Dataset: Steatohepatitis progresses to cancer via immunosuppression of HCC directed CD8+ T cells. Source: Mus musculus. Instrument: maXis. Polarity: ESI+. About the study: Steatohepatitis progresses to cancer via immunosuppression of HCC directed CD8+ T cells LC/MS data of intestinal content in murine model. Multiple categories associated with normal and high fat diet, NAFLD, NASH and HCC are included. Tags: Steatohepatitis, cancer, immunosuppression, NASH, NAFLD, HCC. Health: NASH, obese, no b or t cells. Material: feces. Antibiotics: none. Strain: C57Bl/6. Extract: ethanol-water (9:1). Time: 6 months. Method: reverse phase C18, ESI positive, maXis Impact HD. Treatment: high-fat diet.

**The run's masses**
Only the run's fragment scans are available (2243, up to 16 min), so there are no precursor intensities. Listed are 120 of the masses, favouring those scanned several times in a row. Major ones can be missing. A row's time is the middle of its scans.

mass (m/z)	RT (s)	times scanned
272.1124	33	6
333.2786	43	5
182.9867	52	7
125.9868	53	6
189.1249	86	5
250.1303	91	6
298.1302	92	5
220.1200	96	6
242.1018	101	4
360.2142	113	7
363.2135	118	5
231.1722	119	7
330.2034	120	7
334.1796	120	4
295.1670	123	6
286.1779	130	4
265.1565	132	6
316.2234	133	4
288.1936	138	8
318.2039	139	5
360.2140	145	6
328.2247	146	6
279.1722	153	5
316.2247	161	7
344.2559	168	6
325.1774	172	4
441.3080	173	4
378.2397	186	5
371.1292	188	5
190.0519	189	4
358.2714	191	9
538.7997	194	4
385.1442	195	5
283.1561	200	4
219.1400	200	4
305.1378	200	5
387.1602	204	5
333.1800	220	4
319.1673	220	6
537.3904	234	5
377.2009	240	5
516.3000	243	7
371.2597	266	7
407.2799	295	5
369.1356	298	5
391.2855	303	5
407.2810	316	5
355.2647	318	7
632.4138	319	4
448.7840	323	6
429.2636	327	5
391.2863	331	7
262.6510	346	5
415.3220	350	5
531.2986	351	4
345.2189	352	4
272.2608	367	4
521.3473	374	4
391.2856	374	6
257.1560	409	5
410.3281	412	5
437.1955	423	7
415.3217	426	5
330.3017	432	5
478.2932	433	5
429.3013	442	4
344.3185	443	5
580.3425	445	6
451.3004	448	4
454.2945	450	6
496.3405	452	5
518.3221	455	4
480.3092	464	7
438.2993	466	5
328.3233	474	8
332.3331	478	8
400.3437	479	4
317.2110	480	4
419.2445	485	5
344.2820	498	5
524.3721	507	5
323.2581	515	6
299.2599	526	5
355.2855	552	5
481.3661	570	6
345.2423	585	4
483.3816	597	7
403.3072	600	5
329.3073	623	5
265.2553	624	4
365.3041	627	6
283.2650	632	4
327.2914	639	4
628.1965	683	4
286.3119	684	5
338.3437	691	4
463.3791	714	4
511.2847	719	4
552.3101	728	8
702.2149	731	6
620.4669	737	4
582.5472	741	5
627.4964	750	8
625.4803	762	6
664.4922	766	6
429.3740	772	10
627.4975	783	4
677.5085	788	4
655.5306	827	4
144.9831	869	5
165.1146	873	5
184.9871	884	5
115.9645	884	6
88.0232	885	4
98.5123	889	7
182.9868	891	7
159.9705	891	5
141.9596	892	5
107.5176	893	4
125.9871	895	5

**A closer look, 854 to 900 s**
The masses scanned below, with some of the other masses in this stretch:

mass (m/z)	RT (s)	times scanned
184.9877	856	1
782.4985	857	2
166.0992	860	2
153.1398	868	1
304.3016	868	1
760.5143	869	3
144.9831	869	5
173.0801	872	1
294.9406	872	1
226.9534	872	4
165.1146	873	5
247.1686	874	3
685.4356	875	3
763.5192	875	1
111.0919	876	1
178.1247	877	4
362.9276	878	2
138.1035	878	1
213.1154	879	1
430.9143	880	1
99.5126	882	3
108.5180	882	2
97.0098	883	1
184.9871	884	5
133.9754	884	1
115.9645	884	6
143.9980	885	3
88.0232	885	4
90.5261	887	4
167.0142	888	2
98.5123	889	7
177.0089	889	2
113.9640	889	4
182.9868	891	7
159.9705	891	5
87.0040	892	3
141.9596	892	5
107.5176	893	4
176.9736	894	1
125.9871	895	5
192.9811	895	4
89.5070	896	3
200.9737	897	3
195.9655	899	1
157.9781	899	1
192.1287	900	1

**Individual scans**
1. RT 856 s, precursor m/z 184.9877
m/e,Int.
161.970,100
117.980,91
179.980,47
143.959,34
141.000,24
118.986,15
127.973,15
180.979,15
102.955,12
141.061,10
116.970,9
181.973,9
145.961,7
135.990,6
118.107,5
Reads as inorganic or metal-containing ion.

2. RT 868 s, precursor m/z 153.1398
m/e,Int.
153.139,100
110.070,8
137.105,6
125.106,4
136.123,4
Tentative composition C9H17N2+.

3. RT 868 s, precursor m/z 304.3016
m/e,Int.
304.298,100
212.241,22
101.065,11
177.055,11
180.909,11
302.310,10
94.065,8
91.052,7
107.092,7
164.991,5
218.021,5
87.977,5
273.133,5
Tentative composition C21H38N+. A better scan would help confirm this.

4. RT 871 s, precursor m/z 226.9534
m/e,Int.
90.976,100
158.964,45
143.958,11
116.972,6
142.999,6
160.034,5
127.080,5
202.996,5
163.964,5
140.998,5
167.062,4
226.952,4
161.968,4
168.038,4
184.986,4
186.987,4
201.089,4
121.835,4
Reads as salt cluster ion. A better scan would help confirm this.

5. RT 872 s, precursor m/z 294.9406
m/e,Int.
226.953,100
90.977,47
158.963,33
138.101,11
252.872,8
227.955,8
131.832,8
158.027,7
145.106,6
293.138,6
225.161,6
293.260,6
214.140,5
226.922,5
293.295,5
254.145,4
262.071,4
Reads as salt cluster ion.

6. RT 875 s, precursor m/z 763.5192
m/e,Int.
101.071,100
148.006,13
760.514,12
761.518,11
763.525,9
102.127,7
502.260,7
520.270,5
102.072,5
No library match. No formula scored well. Fragments with one fitting formula: 102.127 C6H16N+, 101.071 C4H9N2O+.

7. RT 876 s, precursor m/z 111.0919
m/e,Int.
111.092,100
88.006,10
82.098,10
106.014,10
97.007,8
Tentative composition C6H11N2+. A better scan would help confirm this.

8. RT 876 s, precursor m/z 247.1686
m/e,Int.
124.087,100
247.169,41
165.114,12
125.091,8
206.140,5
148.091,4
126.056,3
Tentative composition C12H19N6+. A better scan would help confirm this.
Peak assignments: m/z 247.169 C12H19N6+ precursor; m/z 206.140 C10H16N5+ (loss of C2H3N); m/z 165.114 C8H13N4+ (loss of C4H6N2); m/z 124.087 C6H10N3+ (loss of C6H9N3)

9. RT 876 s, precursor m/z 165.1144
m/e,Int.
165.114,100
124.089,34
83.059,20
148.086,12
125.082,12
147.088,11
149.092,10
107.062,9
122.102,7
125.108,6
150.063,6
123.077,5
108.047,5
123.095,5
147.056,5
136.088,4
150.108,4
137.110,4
Ion formula C8H13N4+; adduct and structure open. A better scan would help confirm this.

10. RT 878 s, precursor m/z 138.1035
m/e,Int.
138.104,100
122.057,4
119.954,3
Tentative composition C7H12N3+. A better scan would help confirm this.

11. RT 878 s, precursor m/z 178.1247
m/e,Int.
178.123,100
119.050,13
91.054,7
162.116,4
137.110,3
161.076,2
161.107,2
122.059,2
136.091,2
Ion formula C11H16NO+; adduct and structure open. A better scan would help confirm this.
Peak assignments: m/z 178.123 C11H16NO+ precursor; m/z 122.059 C7H8NO+ (loss of C4H8); m/z 119.050 C8H7O+ (loss of C3H9N); m/z 91.054 C7H7+ (loss of C4H9NO)
Candidates for C11H16NO [M]+, with the chance of each: (2-formylphenyl)methyl-trimethylazanium, C[N+](C)(C)Cc1ccccc1C=O 0.27; trimethyl-(4-methylbenzoyl)azanium, Cc1ccc(C(=O)[N+](C)(C)C)cc1 0.07; (4-formylphenyl)methyl-trimethylazanium, C[N+](C)(C)Cc1ccc(C=O)cc1 0.05; [(E)-2-(4-hydroxyphenyl)ethenyl]-trimethylazanium, C[N+](C)(C)C=Cc1ccc(O)cc1 0.04; (3-formylphenyl)methyl-trimethylazanium, C[N+](C)(C)Cc1cccc(C=O)c1 0.03; something else 0.54

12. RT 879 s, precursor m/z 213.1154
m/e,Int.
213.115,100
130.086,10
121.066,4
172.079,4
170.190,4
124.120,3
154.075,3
Tentative composition C12H13N4+. A better scan would help confirm this.

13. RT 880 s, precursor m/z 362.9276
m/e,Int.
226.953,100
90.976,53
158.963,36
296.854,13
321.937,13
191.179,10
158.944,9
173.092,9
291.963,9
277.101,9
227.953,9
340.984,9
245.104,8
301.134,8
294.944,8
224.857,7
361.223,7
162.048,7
Reads as salt cluster ion.

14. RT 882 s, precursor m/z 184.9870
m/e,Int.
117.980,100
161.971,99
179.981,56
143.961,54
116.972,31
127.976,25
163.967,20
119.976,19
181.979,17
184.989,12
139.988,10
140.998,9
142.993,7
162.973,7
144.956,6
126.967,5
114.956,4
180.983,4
Reads as inorganic or metal-containing ion.

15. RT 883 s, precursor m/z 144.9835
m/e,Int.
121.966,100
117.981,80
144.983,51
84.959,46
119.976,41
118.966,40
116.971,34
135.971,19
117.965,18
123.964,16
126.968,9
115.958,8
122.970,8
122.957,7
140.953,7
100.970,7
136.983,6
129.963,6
Reads as inorganic or metal-containing ion.

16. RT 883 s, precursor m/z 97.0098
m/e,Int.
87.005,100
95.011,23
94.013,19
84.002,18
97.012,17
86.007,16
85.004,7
Tentative composition C2H3F2O2+. A better scan would help confirm this. Some main peaks are unassigned, so the spectrum may be mixed.

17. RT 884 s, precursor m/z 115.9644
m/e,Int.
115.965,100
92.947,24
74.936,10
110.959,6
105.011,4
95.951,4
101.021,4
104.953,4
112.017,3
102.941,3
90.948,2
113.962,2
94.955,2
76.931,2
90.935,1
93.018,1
Reads as inorganic or metal-containing ion.

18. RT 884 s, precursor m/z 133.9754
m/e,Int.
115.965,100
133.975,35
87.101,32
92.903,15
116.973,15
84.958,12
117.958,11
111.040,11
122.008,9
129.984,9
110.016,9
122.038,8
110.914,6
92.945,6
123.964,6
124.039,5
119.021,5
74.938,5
Reads as inorganic or metal-containing ion. A better scan would help confirm this.

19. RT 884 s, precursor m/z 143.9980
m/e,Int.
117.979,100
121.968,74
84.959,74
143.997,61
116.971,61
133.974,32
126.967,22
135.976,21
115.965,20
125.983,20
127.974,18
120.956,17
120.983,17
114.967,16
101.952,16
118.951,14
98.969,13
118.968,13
Reads as inorganic or metal-containing ion.

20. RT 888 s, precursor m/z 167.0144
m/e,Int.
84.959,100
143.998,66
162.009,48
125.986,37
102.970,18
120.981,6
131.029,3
Probably not a sample metabolite as such: manganese adduct ion, MnC6H10NO+.

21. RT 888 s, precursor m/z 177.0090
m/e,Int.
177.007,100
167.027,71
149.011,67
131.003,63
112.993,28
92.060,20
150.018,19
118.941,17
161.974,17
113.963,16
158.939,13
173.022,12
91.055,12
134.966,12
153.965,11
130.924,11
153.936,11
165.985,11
Reads as metal adduct ion. A better scan would help confirm this.

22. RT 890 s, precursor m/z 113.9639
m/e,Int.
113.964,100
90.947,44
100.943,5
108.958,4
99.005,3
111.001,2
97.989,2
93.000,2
Reads as inorganic or metal-containing ion.

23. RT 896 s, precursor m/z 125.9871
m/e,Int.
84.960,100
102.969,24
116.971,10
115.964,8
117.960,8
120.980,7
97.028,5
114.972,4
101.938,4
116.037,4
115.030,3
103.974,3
Reads as inorganic or metal-containing ion.

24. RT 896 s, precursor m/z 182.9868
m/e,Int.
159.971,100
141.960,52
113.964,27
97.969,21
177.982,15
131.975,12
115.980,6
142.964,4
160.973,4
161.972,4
Reads as inorganic or metal-containing ion.

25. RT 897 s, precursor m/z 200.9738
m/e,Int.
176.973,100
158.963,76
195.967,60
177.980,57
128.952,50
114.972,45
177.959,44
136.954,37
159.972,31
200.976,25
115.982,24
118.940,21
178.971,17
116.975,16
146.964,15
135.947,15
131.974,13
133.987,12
Reads as inorganic or metal-containing ion.

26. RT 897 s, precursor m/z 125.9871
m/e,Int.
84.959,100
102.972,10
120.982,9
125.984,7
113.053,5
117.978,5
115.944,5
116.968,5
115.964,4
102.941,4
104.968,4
Probably not a sample metabolite as such: calcium adduct ion, CaC3H4NO2+.

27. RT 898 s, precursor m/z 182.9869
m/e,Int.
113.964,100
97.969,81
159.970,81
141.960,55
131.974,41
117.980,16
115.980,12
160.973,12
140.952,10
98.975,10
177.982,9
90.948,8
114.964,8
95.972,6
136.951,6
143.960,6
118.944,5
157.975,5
Reads as inorganic or metal-containing ion.

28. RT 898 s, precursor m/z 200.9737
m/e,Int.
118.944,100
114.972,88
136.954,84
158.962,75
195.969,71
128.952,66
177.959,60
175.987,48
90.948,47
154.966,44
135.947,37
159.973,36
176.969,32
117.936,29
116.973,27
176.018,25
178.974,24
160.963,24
Reads as inorganic or metal-containing ion.

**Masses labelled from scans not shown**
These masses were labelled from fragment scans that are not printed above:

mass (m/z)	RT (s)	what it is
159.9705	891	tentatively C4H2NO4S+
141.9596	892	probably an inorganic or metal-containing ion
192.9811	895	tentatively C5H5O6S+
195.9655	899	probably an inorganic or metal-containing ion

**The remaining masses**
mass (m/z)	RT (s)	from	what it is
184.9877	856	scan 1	probably an inorganic or metal-containing ion
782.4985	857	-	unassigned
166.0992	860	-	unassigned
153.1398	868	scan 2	tentatively C9H17N2+
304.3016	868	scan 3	tentatively C21H38N+
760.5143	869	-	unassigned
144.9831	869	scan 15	probably an inorganic or metal-containing ion
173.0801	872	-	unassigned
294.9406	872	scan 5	probably a salt cluster ion
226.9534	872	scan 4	probably a salt cluster ion
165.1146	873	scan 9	probably C8H13N4+
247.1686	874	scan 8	tentatively C12H19N6+
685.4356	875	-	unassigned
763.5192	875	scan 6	unassigned
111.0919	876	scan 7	tentatively C6H11N2+
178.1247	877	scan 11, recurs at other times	probably C11H16NO+ (perhaps background, or a peak's tail)
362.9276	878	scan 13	probably a salt cluster ion
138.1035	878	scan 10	tentatively C7H12N3+
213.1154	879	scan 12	tentatively C12H13N4+
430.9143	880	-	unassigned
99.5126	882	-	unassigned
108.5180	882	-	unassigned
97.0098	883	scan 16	tentatively C2H3F2O2+ (the spectrum may be mixed)
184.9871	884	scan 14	probably an inorganic or metal-containing ion
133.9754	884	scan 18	probably an inorganic or metal-containing ion
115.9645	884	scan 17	probably an inorganic or metal-containing ion
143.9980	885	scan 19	probably an inorganic or metal-containing ion
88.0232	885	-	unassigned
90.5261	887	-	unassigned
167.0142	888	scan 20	probably a manganese adduct ion
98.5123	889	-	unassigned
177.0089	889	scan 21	probably a metal adduct ion
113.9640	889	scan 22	probably an inorganic or metal-containing ion
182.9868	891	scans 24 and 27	probably an inorganic or metal-containing ion
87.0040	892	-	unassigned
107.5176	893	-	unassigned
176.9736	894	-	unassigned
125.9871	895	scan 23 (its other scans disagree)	probably an inorganic or metal-containing ion
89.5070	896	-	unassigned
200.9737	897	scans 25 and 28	probably an inorganic or metal-containing ion
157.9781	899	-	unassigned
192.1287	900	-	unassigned